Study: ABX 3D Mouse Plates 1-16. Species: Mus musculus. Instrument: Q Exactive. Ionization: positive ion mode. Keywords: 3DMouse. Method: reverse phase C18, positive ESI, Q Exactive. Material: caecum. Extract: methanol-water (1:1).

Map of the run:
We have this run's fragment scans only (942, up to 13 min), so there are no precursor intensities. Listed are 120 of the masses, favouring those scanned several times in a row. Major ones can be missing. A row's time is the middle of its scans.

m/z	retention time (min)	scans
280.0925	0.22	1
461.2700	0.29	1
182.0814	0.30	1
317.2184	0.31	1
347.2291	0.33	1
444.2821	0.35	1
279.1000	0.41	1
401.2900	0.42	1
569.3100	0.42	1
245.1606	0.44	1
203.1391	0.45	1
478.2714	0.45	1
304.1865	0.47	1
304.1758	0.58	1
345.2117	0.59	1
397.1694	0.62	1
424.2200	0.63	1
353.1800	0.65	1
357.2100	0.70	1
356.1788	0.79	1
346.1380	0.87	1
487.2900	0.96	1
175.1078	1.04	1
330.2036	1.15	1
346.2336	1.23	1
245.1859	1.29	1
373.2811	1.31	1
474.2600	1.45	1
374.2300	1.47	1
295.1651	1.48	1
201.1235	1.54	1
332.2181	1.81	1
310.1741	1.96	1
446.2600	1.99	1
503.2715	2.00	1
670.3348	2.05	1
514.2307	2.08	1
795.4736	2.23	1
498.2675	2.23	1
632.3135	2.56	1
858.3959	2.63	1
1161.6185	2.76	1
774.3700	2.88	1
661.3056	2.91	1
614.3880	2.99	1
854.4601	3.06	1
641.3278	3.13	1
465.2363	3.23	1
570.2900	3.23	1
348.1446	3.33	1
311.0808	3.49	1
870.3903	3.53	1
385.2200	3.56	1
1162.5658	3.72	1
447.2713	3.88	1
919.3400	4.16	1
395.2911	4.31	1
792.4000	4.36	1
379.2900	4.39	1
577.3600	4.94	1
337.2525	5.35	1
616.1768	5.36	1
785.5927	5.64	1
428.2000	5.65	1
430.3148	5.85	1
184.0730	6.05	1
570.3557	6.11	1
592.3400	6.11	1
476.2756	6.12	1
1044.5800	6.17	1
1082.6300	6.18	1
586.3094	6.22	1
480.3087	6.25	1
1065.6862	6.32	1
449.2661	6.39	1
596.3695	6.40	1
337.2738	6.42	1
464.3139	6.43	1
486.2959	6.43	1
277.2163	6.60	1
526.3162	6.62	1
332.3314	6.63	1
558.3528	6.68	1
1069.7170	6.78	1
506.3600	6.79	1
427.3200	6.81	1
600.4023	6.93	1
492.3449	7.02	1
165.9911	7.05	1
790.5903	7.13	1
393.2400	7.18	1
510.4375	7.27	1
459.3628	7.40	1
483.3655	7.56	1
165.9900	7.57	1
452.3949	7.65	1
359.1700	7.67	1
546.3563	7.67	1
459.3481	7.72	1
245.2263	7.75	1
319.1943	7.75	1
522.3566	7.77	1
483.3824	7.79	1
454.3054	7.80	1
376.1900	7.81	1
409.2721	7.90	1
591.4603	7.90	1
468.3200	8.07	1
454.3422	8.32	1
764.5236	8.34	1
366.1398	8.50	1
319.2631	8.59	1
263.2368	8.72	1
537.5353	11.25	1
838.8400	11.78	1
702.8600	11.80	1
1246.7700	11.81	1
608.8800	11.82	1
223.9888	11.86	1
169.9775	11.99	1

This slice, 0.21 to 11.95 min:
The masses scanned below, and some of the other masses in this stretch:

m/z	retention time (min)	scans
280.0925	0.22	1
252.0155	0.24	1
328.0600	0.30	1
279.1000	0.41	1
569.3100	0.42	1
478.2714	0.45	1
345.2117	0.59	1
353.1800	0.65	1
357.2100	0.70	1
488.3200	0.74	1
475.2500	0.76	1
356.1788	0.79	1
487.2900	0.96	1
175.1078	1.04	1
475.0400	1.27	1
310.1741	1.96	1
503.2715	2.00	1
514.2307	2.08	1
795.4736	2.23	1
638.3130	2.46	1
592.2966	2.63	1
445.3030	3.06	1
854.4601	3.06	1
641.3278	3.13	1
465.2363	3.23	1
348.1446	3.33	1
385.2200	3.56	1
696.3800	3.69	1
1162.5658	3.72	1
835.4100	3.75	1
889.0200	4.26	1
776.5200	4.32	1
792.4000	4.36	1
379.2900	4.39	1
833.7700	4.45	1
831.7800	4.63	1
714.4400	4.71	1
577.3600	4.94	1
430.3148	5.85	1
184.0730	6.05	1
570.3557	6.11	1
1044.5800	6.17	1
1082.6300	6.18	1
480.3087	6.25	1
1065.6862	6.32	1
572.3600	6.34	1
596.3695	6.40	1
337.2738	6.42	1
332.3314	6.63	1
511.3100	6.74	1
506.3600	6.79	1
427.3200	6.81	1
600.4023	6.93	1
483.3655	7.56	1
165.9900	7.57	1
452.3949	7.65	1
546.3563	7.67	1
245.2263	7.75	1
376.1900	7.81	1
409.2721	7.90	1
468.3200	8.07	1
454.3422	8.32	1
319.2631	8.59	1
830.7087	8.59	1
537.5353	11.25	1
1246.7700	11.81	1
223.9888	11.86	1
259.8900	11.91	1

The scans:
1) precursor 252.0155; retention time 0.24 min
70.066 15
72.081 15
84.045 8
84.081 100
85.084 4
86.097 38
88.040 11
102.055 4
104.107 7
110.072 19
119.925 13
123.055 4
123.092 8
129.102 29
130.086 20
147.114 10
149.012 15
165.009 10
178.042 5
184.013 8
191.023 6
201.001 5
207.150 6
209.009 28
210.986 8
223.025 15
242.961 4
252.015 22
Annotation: Precursor loses HNCO to 209.009. By mass alone: 84.045 C4H6NO+.

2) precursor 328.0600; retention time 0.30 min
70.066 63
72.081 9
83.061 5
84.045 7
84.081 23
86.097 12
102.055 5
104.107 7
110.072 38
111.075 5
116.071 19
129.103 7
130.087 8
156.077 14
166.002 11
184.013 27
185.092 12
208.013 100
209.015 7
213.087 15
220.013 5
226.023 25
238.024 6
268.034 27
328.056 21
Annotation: By mass alone: 156.077 C6H10N3O2+, 130.087 C6H12NO2+, 116.071 C5H10NO2+, 110.072 C5H8N3+, 104.107 C5H14NO+, 86.097 C5H12N+, 84.081 C5H10N+, 84.045 C4H6NO+, 72.081 C4H10N+, 70.066 C4H8N+. Often a marker: 110.072 (histidine immonium), 84.081 (lysine or pipecolate immonium), 70.066 (proline immonium); isomers are possible.

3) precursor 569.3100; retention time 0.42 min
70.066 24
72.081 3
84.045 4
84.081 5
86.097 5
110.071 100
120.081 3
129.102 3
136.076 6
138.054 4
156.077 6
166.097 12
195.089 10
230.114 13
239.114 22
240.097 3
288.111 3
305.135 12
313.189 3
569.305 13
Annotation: By mass alone: 166.097 C8H12N3O+, 156.077 C6H10N3O2+, 136.076 C8H10NO+, 110.071 C5H8N3+, 84.081 C5H10N+, 70.066 C4H8N+. Often a marker: 110.071 (histidine immonium), 70.066 (proline immonium); isomers are possible.

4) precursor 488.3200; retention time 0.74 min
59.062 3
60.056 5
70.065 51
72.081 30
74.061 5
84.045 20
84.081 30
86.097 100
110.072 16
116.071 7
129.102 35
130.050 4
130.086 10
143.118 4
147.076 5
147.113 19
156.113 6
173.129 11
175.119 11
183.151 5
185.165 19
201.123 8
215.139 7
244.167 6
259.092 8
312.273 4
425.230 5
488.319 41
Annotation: By mass alone: 173.129 C8H17N2O2+, 156.113 C7H14N3O+, 147.113 C6H15N2O2+, 129.102 C6H13N2O+, 116.071 C5H10NO2+, 86.097 C5H12N+, 84.081 C5H10N+, 84.045 C4H6NO+, 72.081 C4H10N+, 70.065 C4H8N+. Often a marker: 86.097 (leucine or isoleucine immonium), 84.081 (lysine or pipecolate immonium), 84.045 (glutamate or glutamine fragment); isomers are possible.

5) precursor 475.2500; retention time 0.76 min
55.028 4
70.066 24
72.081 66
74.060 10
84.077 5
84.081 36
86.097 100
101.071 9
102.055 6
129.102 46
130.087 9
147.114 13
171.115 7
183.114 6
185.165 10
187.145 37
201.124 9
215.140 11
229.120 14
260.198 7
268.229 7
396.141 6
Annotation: Tentative composition C19H35N6O8+. Another ion of the same compound would help confirm this.
Fragment ions: 70.066: C4H8N+ | 72.081: C4H10N+ | 74.060: C3H8NO+ | 84.081: C5H10N+ | 86.097: C5H12N+ | 101.071: C4H9N2O+ | 102.055: C4H8NO2+ | 129.102: C6H13N2O+ | 130.087: C6H12NO2+ | 147.114: C6H15N2O2+ | 183.114: C9H15N2O2+ | 185.165: C10H21N2O+ | 187.145: C9H19N2O2+ | 201.124: C9H17N2O3+ | 215.140: C10H19N2O3+ | 260.198: C12H26N3O3+ | 268.229: C16H30NO2+

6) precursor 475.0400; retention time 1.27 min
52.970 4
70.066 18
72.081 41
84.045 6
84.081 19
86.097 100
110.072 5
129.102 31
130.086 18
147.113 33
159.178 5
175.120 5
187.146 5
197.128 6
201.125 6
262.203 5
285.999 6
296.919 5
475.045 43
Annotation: By mass alone: 147.113 C6H15N2O2+, 86.097 C5H12N+, 84.081 C5H10N+, 84.045 C4H6NO+, 72.081 C4H10N+, 70.066 C4H8N+. Often a marker: 86.097 (leucine or isoleucine immonium), 84.081 (lysine or pipecolate immonium), 70.066 (proline immonium); isomers are possible.

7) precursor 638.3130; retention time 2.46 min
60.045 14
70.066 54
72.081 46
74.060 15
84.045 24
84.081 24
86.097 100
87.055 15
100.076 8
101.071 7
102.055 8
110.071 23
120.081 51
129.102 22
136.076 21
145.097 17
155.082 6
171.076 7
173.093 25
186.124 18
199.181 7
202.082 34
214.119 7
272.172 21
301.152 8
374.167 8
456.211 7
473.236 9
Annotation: C26H45N7NaO10+; most likely C26H45N7O10 as [M+Na]+. No structure assigned. Another ion of the same compound would help confirm this.
Fragment ions: 60.045: C2H6NO+ | 70.066: C4H8N+ | 72.081: C4H10N+ | 74.060: C3H8NO+ | 84.045: C4H6NO+ | 84.081: C5H10N+ | 86.097: C5H12N+ | 87.055: C3H7N2O+ | 100.076: C5H10NO+ | 101.071: C4H9N2O+ | 102.055: C4H8NO2+ | 110.071: C5H8N3+ | 120.081: C8H10N+ | 129.102: C6H13N2O+ | 136.076: C8H10NO+ | 145.097: C6H13N2O2+ | 155.082: C7H11N2O2+ | 171.076: C7H11N2O3+ | 173.093: C7H13N2O3+ | 186.124: C8H16N3O2+ | 199.181: C11H23N2O+ | 214.119: C9H16N3O3+ | 272.172: C11H22N5O3+

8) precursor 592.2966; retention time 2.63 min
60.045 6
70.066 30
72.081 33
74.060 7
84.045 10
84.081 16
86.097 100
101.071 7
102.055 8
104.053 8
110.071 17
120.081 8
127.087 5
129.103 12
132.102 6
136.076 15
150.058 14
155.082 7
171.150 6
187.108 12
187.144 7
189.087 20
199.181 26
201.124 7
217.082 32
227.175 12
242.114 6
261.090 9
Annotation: Tentative composition C26H43N5NaO9+. Another ion of the same compound would help confirm this.
Fragment ions: 60.045: C2H6NO+ | 70.066: C4H8N+ | 72.081: C4H10N+ | 74.060: C3H8NO+ | 84.045: C4H6NO+ | 84.081: C5H10N+ | 86.097: C5H12N+ | 101.071: C4H9N2O+ | 102.055: C4H8NO2+ | 110.071: C5H8N3+ | 120.081: C8H10N+ | 127.087: C6H11N2O+ | 129.103: C6H13N2O+ | 132.102: C6H14NO2+ | 136.076: C8H10NO+ | 155.082: C7H11N2O2+ | 171.150: C9H19N2O+ | 187.108: C8H15N2O3+ | 187.144: C9H19N2O2+ | 189.087: C7H13N2O4+ | 199.181: C11H23N2O+ | 201.124: C9H17N2O3+ | 217.082: C8H13N2O5+ | 227.175: C12H23N2O2+ | 242.114: C10H16N3O4+

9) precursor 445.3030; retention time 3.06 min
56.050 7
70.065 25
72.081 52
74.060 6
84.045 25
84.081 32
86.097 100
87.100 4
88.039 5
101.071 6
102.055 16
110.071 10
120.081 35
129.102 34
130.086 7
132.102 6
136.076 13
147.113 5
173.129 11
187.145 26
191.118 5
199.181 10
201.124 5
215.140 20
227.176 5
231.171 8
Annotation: C21H41N4O6+; most likely C21H40N4O6 as [M+H]+. No structure assigned.
Fragment ions: 56.050: C3H6N+ | 70.065: C4H8N+ | 72.081: C4H10N+ | 74.060: C3H8NO+ | 84.045: C4H6NO+ | 84.081: C5H10N+ | 86.097: C5H12N+ | 88.039: C3H6NO2+ | 101.071: C4H9N2O+ | 102.055: C4H8NO2+ | 110.071: C5H8N3+ | 120.081: C8H10N+ | 129.102: C6H13N2O+ | 130.086: C6H12NO2+ | 132.102: C6H14NO2+ | 136.076: C8H10NO+ | 147.113: C6H15N2O2+ | 173.129: C8H17N2O2+ | 187.145: C9H19N2O2+ | 191.118: C11H15N2O+ | 199.181: C11H23N2O+ | 201.124: C9H17N2O3+ | 215.140: C10H19N2O3+ | 227.176: C12H23N2O2+ | 231.171: C11H23N2O3+

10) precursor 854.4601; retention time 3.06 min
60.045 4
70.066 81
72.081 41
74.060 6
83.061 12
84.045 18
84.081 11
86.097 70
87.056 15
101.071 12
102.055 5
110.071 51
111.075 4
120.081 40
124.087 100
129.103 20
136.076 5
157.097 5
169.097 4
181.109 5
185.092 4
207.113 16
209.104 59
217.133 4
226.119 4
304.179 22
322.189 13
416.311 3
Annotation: By mass alone: 129.103 C6H13N2O+, 124.087 C6H10N3+, 120.081 C8H10N+, 110.071 C5H8N3+, 102.055 C4H8NO2+, 101.071 C4H9N2O+, 87.056 C3H7N2O+, 86.097 C5H12N+, 84.081 C5H10N+, 84.045 C4H6NO+, 83.061 C4H7N2+, 74.060 C3H8NO+, 72.081 C4H10N+, 70.066 C4H8N+. Often a marker: 120.081 (phenylalanine immonium), 110.071 (histidine immonium), 86.097 (leucine or isoleucine immonium); isomers are possible.

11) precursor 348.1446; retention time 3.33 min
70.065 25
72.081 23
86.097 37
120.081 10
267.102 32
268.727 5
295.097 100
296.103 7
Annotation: The ion is C18H22NO6+. A better scan would help confirm this.
Fragment ions: 267.102: C17H15O3+ | 295.097: C18H15O4+ loss of 2 H2O + NH3

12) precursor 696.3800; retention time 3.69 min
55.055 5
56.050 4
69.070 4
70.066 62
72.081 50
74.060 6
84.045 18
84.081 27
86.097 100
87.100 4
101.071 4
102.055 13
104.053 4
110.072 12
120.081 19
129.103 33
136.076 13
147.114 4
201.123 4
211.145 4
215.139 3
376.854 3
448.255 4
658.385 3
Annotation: By mass alone: 129.103 C6H13N2O+, 120.081 C8H10N+, 110.072 C5H8N3+, 102.055 C4H8NO2+, 86.097 C5H12N+, 84.081 C5H10N+, 84.045 C4H6NO+, 74.060 C3H8NO+, 72.081 C4H10N+, 70.066 C4H8N+. Often a marker: 120.081 (phenylalanine immonium), 86.097 (leucine or isoleucine immonium), 84.081 (lysine or pipecolate immonium); isomers are possible.

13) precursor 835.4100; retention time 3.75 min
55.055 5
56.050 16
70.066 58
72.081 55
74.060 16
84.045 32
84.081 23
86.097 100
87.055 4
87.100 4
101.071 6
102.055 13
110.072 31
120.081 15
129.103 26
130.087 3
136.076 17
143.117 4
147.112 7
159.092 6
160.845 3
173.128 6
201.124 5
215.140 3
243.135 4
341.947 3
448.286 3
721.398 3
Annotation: By mass alone: 159.092 C10H11N2+, 147.112 C6H15N2O2+, 136.076 C8H10NO+, 129.103 C6H13N2O+, 120.081 C8H10N+, 110.072 C5H8N3+, 102.055 C4H8NO2+, 101.071 C4H9N2O+, 86.097 C5H12N+, 84.081 C5H10N+, 84.045 C4H6NO+, 74.060 C3H8NO+, 72.081 C4H10N+, 70.066 C4H8N+, 56.050 C3H6N+. Often a marker: 136.076 (tyrosine immonium), 110.072 (histidine immonium), 86.097 (leucine or isoleucine immonium); isomers are possible.

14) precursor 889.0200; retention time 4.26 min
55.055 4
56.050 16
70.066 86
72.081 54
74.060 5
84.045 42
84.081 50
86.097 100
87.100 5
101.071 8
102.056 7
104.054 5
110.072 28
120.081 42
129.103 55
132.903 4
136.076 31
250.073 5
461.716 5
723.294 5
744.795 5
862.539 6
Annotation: By mass alone: 129.103 C6H13N2O+, 120.081 C8H10N+, 102.056 C4H8NO2+, 101.071 C4H9N2O+, 86.097 C5H12N+, 84.081 C5H10N+, 84.045 C4H6NO+, 72.081 C4H10N+, 70.066 C4H8N+, 56.050 C3H6N+. Often a marker: 120.081 (phenylalanine immonium), 86.097 (leucine or isoleucine immonium), 84.081 (lysine or pipecolate immonium); isomers are possible.

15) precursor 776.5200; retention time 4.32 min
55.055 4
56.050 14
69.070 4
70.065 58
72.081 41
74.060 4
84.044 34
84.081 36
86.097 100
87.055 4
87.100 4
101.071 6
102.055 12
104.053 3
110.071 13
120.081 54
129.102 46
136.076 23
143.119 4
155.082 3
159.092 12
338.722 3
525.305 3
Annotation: By mass alone: 159.092 C10H11N2+, 136.076 C8H10NO+, 120.081 C8H10N+, 110.071 C5H8N3+, 102.055 C4H8NO2+, 101.071 C4H9N2O+, 86.097 C5H12N+, 84.081 C5H10N+, 84.044 C4H6NO+, 72.081 C4H10N+, 70.065 C4H8N+, 56.050 C3H6N+. Often a marker: 136.076 (tyrosine immonium), 120.081 (phenylalanine immonium), 86.097 (leucine or isoleucine immonium); isomers are possible.

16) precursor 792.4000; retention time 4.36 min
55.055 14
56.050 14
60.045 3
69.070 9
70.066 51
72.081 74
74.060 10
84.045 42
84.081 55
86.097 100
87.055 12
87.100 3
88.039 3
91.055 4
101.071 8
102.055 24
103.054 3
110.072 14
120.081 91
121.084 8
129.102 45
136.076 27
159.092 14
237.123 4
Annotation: By mass alone: 159.092 C10H11N2+, 136.076 C8H10NO+, 129.102 C6H13N2O+, 120.081 C8H10N+, 110.072 C5H8N3+, 102.055 C4H8NO2+, 101.071 C4H9N2O+, 87.055 C3H7N2O+, 86.097 C5H12N+, 84.081 C5H10N+, 84.045 C4H6NO+, 74.060 C3H8NO+, 72.081 C4H10N+, 70.066 C4H8N+, 69.070 C5H9+, 56.050 C3H6N+, 55.055 C4H7+. Often a marker: 136.076 (tyrosine immonium), 120.081 (phenylalanine immonium), 86.097 (leucine or isoleucine immonium); isomers are possible.

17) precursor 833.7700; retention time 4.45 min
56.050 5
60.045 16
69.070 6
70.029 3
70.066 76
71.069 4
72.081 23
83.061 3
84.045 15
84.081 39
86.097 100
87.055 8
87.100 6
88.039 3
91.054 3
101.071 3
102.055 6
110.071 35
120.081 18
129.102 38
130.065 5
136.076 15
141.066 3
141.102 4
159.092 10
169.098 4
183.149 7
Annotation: By mass alone: 159.092 C10H11N2+, 136.076 C8H10NO+, 130.065 C9H8N+, 129.102 C6H13N2O+, 120.081 C8H10N+, 110.071 C5H8N3+, 102.055 C4H8NO2+, 87.055 C3H7N2O+, 86.097 C5H12N+, 84.081 C5H10N+, 84.045 C4H6NO+, 72.081 C4H10N+, 70.066 C4H8N+, 69.070 C5H9+, 60.045 C2H6NO+. Often a marker: 136.076 (tyrosine immonium), 120.081 (phenylalanine immonium), 110.071 (histidine immonium); isomers are possible.

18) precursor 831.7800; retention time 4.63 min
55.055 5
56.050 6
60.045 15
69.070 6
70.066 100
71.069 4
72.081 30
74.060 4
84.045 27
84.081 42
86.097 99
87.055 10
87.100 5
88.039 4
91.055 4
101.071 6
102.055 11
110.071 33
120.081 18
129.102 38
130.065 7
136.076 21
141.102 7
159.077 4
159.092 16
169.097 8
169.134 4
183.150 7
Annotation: By mass alone: 169.097 C8H13N2O2+, 159.092 C10H11N2+, 136.076 C8H10NO+, 130.065 C9H8N+, 129.102 C6H13N2O+, 120.081 C8H10N+, 110.071 C5H8N3+, 102.055 C4H8NO2+, 101.071 C4H9N2O+, 87.055 C3H7N2O+, 86.097 C5H12N+, 84.081 C5H10N+, 84.045 C4H6NO+, 72.081 C4H10N+, 70.066 C4H8N+, 69.070 C5H9+, 60.045 C2H6NO+, 56.050 C3H6N+. Often a marker: 159.092 (tryptophan immonium), 136.076 (tyrosine immonium), 120.081 (phenylalanine immonium); isomers are possible.

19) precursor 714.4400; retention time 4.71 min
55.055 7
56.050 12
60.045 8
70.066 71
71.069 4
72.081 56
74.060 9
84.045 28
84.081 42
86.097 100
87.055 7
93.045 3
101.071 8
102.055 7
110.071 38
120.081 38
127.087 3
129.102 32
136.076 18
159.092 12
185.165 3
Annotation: By mass alone: 159.092 C10H11N2+, 136.076 C8H10NO+, 129.102 C6H13N2O+, 120.081 C8H10N+, 110.071 C5H8N3+, 102.055 C4H8NO2+, 101.071 C4H9N2O+, 87.055 C3H7N2O+, 86.097 C5H12N+, 84.081 C5H10N+, 84.045 C4H6NO+, 74.060 C3H8NO+, 72.081 C4H10N+, 70.066 C4H8N+, 60.045 C2H6NO+, 56.050 C3H6N+, 55.055 C4H7+. Often a marker: 136.076 (tyrosine immonium), 120.081 (phenylalanine immonium), 110.071 (histidine immonium); isomers are possible.

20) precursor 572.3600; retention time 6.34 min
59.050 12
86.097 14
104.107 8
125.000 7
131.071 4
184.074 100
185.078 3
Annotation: Tentative composition C30H53NO7P+. The selected precursor is its M+2 isotope peak.

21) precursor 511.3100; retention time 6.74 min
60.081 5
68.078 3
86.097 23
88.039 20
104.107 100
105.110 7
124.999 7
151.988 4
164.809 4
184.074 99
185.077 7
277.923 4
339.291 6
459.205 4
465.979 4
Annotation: By mass alone: 104.107 C5H14NO+, 88.039 C3H6NO2+, 86.097 C5H12N+. Often a marker: 104.107 (choline); isomers are possible.

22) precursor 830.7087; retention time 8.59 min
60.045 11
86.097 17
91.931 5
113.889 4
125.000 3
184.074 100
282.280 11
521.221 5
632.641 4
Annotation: By mass alone: 86.097 C5H12N+, 60.045 C2H6NO+.

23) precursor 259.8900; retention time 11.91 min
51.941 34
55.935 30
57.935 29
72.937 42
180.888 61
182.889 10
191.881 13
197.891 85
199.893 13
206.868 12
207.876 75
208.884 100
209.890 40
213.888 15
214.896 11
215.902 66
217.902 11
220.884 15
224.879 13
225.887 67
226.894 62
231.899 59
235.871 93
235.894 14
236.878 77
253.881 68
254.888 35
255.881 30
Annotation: Likely inorganic or metal-containing ion.

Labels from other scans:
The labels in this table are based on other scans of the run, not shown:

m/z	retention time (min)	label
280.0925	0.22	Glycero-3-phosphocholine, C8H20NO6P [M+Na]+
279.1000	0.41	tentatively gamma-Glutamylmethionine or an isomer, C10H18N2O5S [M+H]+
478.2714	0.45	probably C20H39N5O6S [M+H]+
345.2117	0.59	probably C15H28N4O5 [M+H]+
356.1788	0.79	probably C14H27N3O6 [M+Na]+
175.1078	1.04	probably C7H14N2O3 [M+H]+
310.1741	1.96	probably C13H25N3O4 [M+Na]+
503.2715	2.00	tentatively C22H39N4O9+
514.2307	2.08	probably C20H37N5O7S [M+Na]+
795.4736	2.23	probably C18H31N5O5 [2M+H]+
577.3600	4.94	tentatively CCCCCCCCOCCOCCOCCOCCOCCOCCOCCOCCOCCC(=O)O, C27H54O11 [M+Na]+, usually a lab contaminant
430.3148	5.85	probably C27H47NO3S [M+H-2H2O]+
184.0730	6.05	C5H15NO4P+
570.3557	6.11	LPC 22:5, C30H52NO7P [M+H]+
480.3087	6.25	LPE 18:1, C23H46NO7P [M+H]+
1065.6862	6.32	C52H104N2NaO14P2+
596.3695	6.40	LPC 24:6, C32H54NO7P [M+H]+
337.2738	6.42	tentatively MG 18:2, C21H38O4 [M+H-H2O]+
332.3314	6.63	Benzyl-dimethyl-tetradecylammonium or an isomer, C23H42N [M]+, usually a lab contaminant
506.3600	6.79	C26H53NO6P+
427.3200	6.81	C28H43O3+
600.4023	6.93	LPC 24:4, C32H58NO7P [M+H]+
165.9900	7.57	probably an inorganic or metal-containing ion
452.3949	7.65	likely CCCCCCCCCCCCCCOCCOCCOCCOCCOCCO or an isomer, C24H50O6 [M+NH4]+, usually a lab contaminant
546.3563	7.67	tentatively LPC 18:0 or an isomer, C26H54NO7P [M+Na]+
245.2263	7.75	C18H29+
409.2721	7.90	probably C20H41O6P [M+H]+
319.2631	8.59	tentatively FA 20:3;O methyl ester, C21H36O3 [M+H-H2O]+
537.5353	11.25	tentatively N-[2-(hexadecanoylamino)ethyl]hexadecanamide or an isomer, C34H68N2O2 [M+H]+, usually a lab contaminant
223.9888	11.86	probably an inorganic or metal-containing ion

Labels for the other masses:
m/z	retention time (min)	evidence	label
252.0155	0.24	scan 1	unknown
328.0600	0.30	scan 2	unknown
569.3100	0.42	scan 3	unknown
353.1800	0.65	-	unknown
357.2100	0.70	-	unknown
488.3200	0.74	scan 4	unknown
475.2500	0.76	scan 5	tentatively C19H35N6O8+
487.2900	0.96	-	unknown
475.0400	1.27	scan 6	unknown
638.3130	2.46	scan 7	probably C26H45N7O10 [M+Na]+
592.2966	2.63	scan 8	tentatively C26H43N5NaO9+
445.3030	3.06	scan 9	probably C21H40N4O6 [M+H]+
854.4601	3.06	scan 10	unknown
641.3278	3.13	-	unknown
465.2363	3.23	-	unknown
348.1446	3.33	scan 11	probably C18H22NO6+
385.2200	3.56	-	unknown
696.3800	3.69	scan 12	unknown
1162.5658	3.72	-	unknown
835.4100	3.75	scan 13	unknown
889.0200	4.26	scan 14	unknown
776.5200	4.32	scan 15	unknown
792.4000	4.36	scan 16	unknown
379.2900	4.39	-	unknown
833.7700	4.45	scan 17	unknown
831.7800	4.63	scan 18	unknown
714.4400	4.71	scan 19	unknown
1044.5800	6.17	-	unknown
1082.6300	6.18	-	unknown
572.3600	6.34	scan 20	perhaps an isotope peak of C30H53NO7P+
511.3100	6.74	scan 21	unknown
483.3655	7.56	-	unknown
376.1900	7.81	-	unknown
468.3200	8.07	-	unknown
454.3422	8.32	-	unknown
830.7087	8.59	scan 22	unknown
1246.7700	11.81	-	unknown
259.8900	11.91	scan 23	probably an inorganic or metal-containing ion